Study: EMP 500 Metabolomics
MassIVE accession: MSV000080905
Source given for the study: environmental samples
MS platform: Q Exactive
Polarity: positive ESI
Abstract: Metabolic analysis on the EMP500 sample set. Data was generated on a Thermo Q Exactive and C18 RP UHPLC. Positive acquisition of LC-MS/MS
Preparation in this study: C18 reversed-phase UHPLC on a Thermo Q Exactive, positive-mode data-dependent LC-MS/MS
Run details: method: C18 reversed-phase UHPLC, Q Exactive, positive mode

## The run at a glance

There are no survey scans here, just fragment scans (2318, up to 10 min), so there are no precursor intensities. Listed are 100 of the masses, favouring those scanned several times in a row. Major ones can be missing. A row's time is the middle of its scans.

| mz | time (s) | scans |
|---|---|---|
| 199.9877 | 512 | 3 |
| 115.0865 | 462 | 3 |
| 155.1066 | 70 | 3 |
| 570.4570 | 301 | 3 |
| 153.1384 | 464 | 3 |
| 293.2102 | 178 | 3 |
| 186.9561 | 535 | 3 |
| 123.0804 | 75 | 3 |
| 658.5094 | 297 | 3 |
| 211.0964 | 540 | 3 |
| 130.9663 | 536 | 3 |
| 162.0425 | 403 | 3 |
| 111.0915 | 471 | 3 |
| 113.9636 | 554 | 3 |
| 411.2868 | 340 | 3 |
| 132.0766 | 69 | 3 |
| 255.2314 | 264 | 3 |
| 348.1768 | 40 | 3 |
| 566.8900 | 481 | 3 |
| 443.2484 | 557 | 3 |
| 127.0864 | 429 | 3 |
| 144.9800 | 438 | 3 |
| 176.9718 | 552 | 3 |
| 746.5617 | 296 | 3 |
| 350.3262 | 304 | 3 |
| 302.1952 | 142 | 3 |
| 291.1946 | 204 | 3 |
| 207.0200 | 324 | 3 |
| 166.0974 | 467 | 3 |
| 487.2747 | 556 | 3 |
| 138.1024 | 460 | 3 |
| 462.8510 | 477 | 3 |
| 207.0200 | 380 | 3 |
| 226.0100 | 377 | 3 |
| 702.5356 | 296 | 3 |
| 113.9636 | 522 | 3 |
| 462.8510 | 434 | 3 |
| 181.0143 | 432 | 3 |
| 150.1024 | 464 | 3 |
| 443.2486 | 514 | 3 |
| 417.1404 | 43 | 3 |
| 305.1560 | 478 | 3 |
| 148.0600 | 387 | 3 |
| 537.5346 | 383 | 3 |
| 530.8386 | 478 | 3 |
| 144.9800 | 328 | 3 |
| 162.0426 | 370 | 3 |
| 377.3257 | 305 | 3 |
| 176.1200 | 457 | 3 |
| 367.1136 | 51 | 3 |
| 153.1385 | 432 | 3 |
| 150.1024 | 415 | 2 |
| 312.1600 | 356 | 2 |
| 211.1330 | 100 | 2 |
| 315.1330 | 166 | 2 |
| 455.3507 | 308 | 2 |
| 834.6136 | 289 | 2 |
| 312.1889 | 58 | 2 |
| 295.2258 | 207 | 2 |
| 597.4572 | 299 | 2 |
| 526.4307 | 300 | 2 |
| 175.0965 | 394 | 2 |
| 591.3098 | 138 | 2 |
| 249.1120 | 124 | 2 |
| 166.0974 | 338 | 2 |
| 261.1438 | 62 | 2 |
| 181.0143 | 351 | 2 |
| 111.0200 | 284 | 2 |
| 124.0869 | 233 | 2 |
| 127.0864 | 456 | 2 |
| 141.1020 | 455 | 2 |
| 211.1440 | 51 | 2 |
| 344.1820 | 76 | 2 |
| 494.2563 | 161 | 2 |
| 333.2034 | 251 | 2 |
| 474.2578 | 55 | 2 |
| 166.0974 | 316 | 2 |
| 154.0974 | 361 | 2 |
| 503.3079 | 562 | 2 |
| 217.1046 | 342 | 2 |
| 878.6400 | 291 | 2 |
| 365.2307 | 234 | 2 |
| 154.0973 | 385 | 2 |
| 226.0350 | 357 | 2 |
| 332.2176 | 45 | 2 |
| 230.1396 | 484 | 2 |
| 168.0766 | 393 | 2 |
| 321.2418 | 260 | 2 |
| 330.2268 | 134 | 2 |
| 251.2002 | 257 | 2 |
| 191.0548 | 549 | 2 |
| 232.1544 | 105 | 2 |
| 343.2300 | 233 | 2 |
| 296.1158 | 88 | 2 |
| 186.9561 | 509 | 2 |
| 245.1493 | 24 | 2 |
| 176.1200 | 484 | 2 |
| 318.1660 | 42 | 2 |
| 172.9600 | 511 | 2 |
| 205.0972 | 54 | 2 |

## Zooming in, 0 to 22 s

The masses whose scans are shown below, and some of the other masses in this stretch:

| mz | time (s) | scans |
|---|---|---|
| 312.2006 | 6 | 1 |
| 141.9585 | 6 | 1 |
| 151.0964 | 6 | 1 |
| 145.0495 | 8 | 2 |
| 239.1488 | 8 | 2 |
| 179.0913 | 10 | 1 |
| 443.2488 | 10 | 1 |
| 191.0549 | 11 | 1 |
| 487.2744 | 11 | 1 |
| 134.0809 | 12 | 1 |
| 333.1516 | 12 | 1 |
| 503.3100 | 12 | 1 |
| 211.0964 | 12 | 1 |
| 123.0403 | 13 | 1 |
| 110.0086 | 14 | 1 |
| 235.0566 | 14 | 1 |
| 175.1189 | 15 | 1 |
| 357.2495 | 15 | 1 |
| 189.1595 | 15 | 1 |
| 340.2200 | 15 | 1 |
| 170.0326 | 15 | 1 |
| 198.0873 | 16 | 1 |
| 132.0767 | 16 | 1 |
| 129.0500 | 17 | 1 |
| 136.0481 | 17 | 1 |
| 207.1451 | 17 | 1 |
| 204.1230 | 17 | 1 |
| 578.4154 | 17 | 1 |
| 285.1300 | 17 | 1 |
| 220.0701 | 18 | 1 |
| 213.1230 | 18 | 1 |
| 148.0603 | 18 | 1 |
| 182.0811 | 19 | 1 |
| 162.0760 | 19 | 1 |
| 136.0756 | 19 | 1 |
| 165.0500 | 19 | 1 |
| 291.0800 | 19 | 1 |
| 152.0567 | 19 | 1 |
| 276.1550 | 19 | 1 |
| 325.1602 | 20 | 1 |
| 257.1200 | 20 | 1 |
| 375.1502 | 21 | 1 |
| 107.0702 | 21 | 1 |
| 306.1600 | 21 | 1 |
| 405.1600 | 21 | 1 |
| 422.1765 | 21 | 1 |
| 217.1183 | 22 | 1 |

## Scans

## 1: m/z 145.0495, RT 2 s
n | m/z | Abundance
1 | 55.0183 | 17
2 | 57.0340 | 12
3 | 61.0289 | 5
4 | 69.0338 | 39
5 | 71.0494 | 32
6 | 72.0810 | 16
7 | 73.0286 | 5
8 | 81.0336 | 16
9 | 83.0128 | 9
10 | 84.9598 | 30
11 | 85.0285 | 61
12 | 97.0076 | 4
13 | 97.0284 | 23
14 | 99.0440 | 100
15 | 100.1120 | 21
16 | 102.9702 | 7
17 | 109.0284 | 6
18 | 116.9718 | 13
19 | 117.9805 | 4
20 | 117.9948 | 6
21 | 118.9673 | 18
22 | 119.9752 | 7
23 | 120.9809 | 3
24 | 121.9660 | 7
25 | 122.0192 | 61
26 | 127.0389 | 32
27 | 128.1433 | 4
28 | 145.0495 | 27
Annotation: The ion is C6H9O4+. Confidence 1.00.
Assigned peaks: 145.0495 = C6H9O4+ (precursor); 127.0389 = C6H7O3+ loss of H2O; 109.0284 = C6H5O2+ loss of 2 H2O; 99.0440 = C5H7O2+ loss of CH2O2; 97.0284 = C5H5O2+ loss of CH4O2; 85.0285 = C4H5O2+ loss of C2H4O2; 83.0128 = C4H3O2+ loss of C2H6O2; 81.0336 = C5H5O+ loss of CH2O2 + H2O; 73.0286 = C3H5O2+ loss of C3H4O2; 71.0494 = C4H7O+ loss of C2H2O3; 69.0338 = C4H5O+ loss of C2H4O3; 61.0289 = C2H5O2+ loss of C4H4O2; 57.0340 = C3H5O+ loss of C3H4O3; 55.0183 = C3H3O+ loss of C3H6O3

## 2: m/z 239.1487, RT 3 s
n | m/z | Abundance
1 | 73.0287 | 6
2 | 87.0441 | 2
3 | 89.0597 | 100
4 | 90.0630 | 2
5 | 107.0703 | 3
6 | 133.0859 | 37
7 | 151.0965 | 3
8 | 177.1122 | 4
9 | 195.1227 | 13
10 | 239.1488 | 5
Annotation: The ion is C10H23O6+. May be an in-source fragment. Confidence 1.00.
Assigned peaks: 239.1488 = C10H23O6+ (precursor); 195.1227 = C8H19O5+ loss of C2H4O; 133.0859 = C6H13O3+; 89.0597 = C4H9O2+; 73.0287 = C3H5O2+

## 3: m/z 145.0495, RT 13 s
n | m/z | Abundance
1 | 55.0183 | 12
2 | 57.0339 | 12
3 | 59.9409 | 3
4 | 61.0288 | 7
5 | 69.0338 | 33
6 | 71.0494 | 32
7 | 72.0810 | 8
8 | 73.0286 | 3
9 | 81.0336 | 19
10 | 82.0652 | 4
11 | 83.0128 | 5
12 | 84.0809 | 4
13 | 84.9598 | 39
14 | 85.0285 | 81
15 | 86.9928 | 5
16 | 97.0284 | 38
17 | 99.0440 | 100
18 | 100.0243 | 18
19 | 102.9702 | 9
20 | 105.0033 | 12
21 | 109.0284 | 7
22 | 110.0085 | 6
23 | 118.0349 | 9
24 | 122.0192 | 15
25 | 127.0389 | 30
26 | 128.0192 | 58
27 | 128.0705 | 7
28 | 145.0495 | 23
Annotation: The ion is C6H9O4+. Confidence 1.00.
Assigned peaks: 145.0495 = C6H9O4+ (precursor); 127.0389 = C6H7O3+ loss of H2O; 109.0284 = C6H5O2+ loss of 2 H2O; 99.0440 = C5H7O2+ loss of CH2O2; 97.0284 = C5H5O2+ loss of CH4O2; 85.0285 = C4H5O2+ loss of C2H4O2; 83.0128 = C4H3O2+ loss of C2H6O2; 81.0336 = C5H5O+ loss of CH2O2 + H2O; 71.0494 = C4H7O+ loss of C2H2O3; 69.0338 = C4H5O+ loss of C2H4O3; 61.0288 = C2H5O2+ loss of C4H4O2; 57.0339 = C3H5O+ loss of C3H4O3; 55.0183 = C3H3O+ loss of C3H6O3

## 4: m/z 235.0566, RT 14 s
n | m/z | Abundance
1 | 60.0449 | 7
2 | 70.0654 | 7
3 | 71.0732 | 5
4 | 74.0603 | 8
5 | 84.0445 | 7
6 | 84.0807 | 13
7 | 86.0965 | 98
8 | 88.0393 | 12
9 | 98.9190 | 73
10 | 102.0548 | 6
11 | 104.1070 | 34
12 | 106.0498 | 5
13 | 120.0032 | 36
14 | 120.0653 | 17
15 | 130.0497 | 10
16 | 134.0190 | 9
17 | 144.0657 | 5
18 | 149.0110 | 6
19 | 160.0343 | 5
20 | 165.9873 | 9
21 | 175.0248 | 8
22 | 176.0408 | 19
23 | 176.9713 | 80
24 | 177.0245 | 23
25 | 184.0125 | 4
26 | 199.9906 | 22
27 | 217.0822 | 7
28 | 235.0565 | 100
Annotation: By mass alone: 130.0497 C5H8NO3+, 120.0653 C4H10NO3+, 102.0548 C4H8NO2+, 88.0393 C3H6NO2+, 74.0603 C3H8NO+, 60.0449 C2H6NO+. No formula scored well. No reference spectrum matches.

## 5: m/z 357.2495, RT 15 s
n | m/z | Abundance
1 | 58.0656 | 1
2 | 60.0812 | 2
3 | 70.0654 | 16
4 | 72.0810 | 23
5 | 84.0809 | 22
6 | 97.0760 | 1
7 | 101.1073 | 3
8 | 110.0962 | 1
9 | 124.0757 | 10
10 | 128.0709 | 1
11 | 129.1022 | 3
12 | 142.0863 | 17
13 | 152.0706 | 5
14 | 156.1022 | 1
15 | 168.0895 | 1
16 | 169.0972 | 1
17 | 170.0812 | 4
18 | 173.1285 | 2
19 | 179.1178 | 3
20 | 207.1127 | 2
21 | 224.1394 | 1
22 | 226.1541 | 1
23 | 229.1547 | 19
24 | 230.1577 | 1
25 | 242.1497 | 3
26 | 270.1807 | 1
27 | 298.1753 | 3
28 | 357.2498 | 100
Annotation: Losses from the precursor: C3H9N to 298.1753. By mass alone: 101.1073 C5H13N2+, 84.0809 C5H10N+, 72.0810 C4H10N+, 70.0654 C4H8N+, 60.0812 C3H10N+, 58.0656 C3H8N+. Often a marker: 84.0809 (lysine or pipecolate immonium), 70.0654 (proline immonium); isomers are possible. Formula candidates: C17H33N4O4+ 0.33. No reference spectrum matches.

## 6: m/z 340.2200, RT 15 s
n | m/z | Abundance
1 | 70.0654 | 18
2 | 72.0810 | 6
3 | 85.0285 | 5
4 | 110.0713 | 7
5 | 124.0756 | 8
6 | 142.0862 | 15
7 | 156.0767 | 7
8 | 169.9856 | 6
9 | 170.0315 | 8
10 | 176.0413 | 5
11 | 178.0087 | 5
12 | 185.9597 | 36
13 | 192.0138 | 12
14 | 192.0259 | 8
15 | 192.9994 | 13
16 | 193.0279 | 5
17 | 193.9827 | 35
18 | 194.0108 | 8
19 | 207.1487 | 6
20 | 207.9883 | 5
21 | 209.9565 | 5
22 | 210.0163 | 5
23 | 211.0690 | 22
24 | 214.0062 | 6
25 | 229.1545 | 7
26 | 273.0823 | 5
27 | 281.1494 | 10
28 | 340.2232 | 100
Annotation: By mass alone: 85.0285 C4H5O2+, 72.0810 C4H10N+, 70.0654 C4H8N+. Often a marker: 70.0654 (proline immonium); isomers are possible. No formula scored well. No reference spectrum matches.

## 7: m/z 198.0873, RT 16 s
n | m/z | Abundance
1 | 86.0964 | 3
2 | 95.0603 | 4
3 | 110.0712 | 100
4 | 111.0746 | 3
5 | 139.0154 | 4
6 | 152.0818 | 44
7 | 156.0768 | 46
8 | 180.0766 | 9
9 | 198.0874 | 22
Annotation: C8H11N3O3, seen as [M+H]+. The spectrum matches N-Acetylhistidine, CC(=O)NC(Cc1cnc[nH]1)C(=O)O (MSI level 2). Compound class: Carboxylic acids and derivatives.
Assigned peaks: 198.0874 = C8H12N3O3+ (precursor); 180.0766 = C8H10N3O2+ loss of H2O; 156.0768 = C6H10N3O2+ loss of C2H2O; 152.0818 = C7H10N3O+ loss of CH2O2; 110.0712 = C5H8N3+ histidine immonium; 95.0603 = C5H7N2+

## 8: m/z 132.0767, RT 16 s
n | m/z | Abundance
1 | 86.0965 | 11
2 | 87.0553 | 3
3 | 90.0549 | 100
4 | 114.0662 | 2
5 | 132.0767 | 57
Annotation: The ion is C4H10N3O2+. Confidence 1.00. Likely class: Carboxylic acids and derivatives.
Assigned peaks: 132.0767 = C4H10N3O2+ (precursor); 90.0549 = C3H8NO2+ loss of CH2N2

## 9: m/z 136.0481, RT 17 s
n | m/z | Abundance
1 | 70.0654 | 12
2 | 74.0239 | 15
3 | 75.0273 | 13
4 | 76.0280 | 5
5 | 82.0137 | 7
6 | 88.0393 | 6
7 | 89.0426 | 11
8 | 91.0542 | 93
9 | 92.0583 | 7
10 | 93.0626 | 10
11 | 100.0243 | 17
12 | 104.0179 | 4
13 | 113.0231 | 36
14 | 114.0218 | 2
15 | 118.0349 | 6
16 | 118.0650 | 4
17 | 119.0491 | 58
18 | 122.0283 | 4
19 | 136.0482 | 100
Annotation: The ion is C4H7N3NaO+. This ion alone may not settle the call.

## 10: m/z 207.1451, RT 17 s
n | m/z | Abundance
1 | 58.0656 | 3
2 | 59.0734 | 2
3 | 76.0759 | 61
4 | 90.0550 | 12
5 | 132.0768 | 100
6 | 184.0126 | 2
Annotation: Formula candidates: C7H19N4O3+ 0.76. Top candidate: [M+H]+ of C7H18N4O3. If C7H19N4O3+: fragments: 132.0768 C4H10N3O2+, 90.0550 C3H8NO2+, 76.0759 C3H10NO+. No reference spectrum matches.

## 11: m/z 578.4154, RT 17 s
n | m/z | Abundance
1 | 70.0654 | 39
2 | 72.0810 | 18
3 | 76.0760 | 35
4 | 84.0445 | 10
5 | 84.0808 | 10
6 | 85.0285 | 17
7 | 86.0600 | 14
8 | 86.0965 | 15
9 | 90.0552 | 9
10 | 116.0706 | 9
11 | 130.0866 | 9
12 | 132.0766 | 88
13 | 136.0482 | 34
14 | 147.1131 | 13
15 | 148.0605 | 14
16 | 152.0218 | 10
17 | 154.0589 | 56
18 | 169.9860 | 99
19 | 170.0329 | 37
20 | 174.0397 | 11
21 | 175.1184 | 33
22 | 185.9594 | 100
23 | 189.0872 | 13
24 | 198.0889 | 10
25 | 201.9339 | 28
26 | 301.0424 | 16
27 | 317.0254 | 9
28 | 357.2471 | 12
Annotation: By mass alone: 130.0866 C6H12NO2+, 116.0706 C5H10NO2+, 90.0552 C3H8NO2+, 86.0965 C5H12N+, 86.0600 C4H8NO+, 85.0285 C4H5O2+, 84.0808 C5H10N+, 84.0445 C4H6NO+, 76.0760 C3H10NO+, 72.0810 C4H10N+, 70.0654 C4H8N+. Often a marker: 70.0654 (proline immonium); isomers are possible. No formula scored well. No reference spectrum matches.

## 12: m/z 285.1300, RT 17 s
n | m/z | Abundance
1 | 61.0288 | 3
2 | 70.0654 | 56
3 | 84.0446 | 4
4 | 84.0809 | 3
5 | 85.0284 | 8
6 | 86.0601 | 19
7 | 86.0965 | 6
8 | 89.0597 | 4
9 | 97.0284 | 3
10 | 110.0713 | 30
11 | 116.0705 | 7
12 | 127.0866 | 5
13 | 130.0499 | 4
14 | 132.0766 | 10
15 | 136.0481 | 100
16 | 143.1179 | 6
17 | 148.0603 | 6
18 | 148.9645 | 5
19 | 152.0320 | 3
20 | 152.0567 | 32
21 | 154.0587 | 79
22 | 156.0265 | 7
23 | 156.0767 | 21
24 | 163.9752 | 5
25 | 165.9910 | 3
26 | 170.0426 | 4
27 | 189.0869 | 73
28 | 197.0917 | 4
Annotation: By mass alone: 116.0705 C5H10NO2+, 86.0601 C4H8NO+, 85.0284 C4H5O2+, 70.0654 C4H8N+. Often a marker: 70.0654 (proline immonium); isomers are possible. No formula scored well. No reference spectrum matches.

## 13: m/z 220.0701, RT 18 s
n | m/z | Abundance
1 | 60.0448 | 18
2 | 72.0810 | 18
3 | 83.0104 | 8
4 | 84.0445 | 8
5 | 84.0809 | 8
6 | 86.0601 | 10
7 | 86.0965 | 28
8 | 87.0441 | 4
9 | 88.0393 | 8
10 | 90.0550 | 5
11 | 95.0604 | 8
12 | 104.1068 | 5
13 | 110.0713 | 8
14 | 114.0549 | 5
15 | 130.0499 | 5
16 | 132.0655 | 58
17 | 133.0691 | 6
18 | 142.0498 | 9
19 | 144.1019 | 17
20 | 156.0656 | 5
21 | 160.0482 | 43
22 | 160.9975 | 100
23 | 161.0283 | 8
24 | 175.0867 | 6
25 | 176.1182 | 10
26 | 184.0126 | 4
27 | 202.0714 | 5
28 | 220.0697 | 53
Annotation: Best ion formula, uncertain: C6H16NNaO4P+. A better scan would help confirm this. Confidence 0.89.
Assigned peaks: 220.0697 = C6H16NNaO4P+ (precursor); 160.9975 = C3H7NaO4P+ loss of C3H9N; 104.1068 = C5H14NO+; 86.0965 = C5H12N+; 86.0601 = C4H8NO+; 84.0809 = C5H10N+; 84.0445 = C4H6NO+; 72.0810 = C4H10N+; 60.0448 = C2H6NO+
Possible structures for C6H16NO4P [M+Na]+ (probability): 2-[hydroxy(methoxy)phosphoryl]oxyethyl-trimethylazanium, COP(=O)([O-])OCC[N+](C)(C)C, p=0.30; [(2S)-2-hydroxy-3-phosphonopropyl]-trimethylazanium, C[N+](C)(C)CC(O)CP(=O)([O-])O, p=0.03; other, p=0.67

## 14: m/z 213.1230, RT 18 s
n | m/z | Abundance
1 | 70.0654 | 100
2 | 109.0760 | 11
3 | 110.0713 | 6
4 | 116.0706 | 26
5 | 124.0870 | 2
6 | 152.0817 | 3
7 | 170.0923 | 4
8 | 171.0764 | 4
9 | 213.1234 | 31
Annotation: [M+H]+ of C10H16N2O3; probably Pro-Pro, O=C(O)C1CCCN1C(=O)C1CCCN1 or a near isomer. Confidence 0.72. Likely class: Carboxylic acids and derivatives.
Assigned peaks: 213.1234 = C10H17N2O3+ (precursor); 171.0764 = C7H11N2O3+ loss of C3H6; 116.0706 = C5H10NO2+ loss of C5H7NO; 109.0760 = C6H9N2+; 70.0654 = C4H8N+

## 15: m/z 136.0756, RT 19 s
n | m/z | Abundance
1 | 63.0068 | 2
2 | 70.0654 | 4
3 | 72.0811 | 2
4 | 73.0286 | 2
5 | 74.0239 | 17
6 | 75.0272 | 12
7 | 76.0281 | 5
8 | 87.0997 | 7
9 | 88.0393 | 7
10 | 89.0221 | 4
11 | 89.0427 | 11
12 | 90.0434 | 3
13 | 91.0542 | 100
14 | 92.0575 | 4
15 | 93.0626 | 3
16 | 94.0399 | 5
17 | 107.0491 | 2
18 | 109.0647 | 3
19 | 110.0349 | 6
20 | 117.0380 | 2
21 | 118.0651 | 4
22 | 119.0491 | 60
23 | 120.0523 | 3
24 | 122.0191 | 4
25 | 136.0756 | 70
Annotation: The ion is C8H10NO+. A better scan would help confirm this. Confidence 0.98.
Assigned peaks: 136.0756 = C8H10NO+ (precursor); 119.0491 = C8H7O+ loss of NH3; 118.0651 = C8H8N+ loss of H2O; 91.0542 = C7H7+ loss of CH3NO

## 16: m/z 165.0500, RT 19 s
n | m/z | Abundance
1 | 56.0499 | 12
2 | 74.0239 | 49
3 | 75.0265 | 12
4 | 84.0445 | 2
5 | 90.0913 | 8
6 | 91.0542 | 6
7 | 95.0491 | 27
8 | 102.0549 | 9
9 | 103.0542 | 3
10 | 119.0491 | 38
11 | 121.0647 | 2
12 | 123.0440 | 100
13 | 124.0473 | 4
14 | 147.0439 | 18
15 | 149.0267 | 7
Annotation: Likely magnesium adduct ion: MgC6H9N2O2+. A better scan would help confirm this. Confidence 0.89.

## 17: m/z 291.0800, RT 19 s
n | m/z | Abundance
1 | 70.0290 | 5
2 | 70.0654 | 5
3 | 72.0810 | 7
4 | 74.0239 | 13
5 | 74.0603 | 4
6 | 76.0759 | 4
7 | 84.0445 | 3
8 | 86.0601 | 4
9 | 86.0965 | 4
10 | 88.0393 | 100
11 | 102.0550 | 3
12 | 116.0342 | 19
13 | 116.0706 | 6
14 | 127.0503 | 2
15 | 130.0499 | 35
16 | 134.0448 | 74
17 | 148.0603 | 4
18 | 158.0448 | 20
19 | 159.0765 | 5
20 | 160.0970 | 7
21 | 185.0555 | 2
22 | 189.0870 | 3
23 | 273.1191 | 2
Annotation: Formula C10H14N2O8 ([M+H]+), rings plus double bonds: 5. No structure assigned.
Assigned peaks: 160.0970 = C7H14NO3+; 159.0765 = C6H11N2O3+; 158.0448 = C6H8NO4+; 148.0603 = C5H10NO4+; 134.0448 = C4H8NO4+; 130.0499 = C5H8NO3+; 116.0706 = C5H10NO2+; 116.0342 = C4H6NO3+; 88.0393 = C3H6NO2+; 86.0601 = C4H8NO+; 74.0239 = C2H4NO2+; 72.0810 = C4H10N+; 70.0654 = C4H8N+; 70.0290 = C3H4NO+

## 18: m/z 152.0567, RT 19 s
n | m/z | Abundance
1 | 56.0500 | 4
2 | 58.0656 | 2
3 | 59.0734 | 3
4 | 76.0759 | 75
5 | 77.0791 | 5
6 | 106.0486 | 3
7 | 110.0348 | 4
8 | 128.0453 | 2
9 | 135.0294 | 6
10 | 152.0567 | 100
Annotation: Best ion formula, uncertain: C5H6N5O+. A better scan would help confirm this.

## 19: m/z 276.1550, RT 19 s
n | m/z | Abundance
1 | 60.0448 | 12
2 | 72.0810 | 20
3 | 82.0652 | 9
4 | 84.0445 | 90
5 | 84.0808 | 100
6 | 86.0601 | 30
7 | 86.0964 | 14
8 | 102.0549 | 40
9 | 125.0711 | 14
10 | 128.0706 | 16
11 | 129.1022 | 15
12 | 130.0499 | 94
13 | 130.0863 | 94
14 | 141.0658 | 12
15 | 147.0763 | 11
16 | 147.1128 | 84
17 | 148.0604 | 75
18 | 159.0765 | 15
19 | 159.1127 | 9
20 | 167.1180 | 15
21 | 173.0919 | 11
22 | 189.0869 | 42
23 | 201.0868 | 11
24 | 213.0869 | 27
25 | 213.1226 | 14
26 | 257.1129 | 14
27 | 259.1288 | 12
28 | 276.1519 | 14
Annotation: C11H22N3O5+; most likely C11H21N3O5 as [M+H]+. No structure assigned. A better scan would help confirm this. Confidence 0.91.
Assigned peaks: 259.1288 = C11H19N2O5+ loss of NH3; 213.1226 = C10H17N2O3+ loss of CH5NO2; 213.0869 = C9H13N2O4+; 201.0868 = C8H13N2O4+ loss of C3H9NO; 189.0869 = C7H13N2O4+ loss of C4H9NO; 173.0919 = C7H13N2O3+; 167.1180 = C9H15N2O+; 159.1127 = C7H15N2O2+; 159.0765 = C6H11N2O3+; 148.0604 = C5H10NO4+; 147.1128 = C6H15N2O2+; 147.0763 = C5H11N2O3+; 141.0658 = C6H9N2O2+; 130.0863 = C6H12NO2+; 130.0499 = C5H8NO3+; 129.1022 = C6H13N2O+; 128.0706 = C6H10NO2+; 125.0711 = C6H9N2O+; 102.0549 = C4H8NO2+; 86.0964 = C5H12N+; 86.0601 = C4H8NO+; 84.0808 = C5H10N+; 84.0445 = C4H6NO+; 82.0652 = C5H8N+; 72.0810 = C4H10N+; 60.0448 = C2H6NO+

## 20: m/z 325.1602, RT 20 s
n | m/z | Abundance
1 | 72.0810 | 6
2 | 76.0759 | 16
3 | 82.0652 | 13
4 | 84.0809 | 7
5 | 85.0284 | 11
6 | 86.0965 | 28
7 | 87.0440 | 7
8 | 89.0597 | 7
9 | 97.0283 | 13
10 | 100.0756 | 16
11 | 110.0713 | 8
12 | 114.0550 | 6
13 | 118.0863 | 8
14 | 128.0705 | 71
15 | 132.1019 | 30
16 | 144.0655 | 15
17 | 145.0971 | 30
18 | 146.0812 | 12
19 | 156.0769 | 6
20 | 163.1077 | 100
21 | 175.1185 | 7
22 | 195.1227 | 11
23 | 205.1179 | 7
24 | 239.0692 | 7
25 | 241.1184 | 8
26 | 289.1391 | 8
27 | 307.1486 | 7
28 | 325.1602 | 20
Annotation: [M+H]+ of C12H24N2O8; a weak lead is 5-(beta-galactosyloxy)-lysine, NCC(CCC(N)C(=O)O)OC1OC(CO)C(O)C(O)C1O or something close to it. Confidence 0.69. Likely class: Fatty Acyls.
Assigned peaks: 325.1602 = C12H25N2O8+ (precursor); 307.1486 = C12H23N2O7+ loss of H2O; 289.1391 = C12H21N2O6+ loss of 2 H2O; 241.1184 = C11H17N2O4+; 205.1179 = C8H17N2O4+; 195.1227 = C8H19O5+; 163.1077 = C6H15N2O3+; 146.0812 = C6H12NO3+; 145.0971 = C6H13N2O2+; 144.0655 = C6H10NO3+; 132.1019 = C6H14NO2+; 128.0705 = C6H10NO2+; 118.0863 = C5H12NO2+; 114.0550 = C5H8NO2+; 100.0756 = C5H10NO+; 97.0283 = C5H5O2+; 89.0597 = C4H9O2+; 87.0440 = C4H7O2+; 86.0965 = C5H12N+; 85.0284 = C4H5O2+; 84.0809 = C5H10N+; 82.0652 = C5H8N+; 76.0759 = C3H10NO+; 72.0810 = C4H10N+

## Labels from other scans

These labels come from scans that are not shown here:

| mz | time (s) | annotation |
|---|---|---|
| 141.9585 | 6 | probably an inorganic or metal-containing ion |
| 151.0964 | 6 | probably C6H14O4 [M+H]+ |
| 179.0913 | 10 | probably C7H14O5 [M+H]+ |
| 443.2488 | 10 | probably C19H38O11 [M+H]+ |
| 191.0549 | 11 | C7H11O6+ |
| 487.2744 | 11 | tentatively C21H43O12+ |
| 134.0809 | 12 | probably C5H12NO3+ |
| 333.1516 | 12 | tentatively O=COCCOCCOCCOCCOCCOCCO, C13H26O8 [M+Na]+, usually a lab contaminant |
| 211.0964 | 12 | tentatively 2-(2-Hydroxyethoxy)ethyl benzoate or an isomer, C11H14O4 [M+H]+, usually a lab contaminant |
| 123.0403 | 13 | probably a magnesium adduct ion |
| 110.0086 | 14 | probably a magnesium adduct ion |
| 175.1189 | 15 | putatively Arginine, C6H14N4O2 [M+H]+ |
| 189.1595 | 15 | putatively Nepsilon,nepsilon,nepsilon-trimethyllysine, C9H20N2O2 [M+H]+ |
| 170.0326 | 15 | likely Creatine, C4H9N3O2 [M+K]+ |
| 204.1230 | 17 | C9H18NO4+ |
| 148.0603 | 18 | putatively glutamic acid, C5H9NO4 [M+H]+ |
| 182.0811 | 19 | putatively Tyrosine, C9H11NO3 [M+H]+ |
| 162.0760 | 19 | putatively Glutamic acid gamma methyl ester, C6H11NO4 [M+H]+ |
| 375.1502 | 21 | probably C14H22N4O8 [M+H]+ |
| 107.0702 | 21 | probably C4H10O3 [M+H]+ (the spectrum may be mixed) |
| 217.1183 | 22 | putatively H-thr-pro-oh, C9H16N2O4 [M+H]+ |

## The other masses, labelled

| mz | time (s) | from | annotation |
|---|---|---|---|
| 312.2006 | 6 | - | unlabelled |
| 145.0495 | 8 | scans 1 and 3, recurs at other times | C6H9O4+ (perhaps background, or a peak's tail) |
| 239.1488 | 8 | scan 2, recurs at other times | C10H23O6+ (perhaps background, or a peak's tail) |
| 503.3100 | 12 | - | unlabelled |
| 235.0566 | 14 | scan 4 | unlabelled |
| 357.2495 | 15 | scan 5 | unlabelled |
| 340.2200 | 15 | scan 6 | unlabelled |
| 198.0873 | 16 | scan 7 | putatively N-Acetylhistidine, C8H11N3O3 [M+H]+ |
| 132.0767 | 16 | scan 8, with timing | probably [M+H]+ of the molecule that gives 170.0326 (likely Creatine) |
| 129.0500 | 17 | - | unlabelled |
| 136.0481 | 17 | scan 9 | probably C4H7N3NaO+ |
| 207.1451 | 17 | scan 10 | unlabelled |
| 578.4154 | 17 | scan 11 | unlabelled |
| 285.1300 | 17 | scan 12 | unlabelled |
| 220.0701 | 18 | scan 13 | tentatively C6H16NNaO4P+ |
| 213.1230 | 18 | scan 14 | likely Pro-Pro or an isomer, C10H16N2O3 [M+H]+ |
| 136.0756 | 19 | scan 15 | probably C8H10NO+ |
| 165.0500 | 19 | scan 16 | probably a magnesium adduct ion |
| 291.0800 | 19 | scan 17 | probably C10H14N2O8 [M+H]+ |
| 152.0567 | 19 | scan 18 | tentatively C5H6N5O+ |
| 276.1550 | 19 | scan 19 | probably C11H21N3O5 [M+H]+ |
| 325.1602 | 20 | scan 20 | tentatively 5-(beta-galactosyloxy)-lysine or an isomer, C12H24N2O8 [M+H]+ |
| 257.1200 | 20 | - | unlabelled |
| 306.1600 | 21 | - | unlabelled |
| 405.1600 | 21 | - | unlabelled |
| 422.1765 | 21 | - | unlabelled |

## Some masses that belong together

- At 15 s, 2 masses probably come from one molecule, likely Creatine (C4H9N3O2): 170.0326 [M+K]+ and 132.0767 [M+H]+.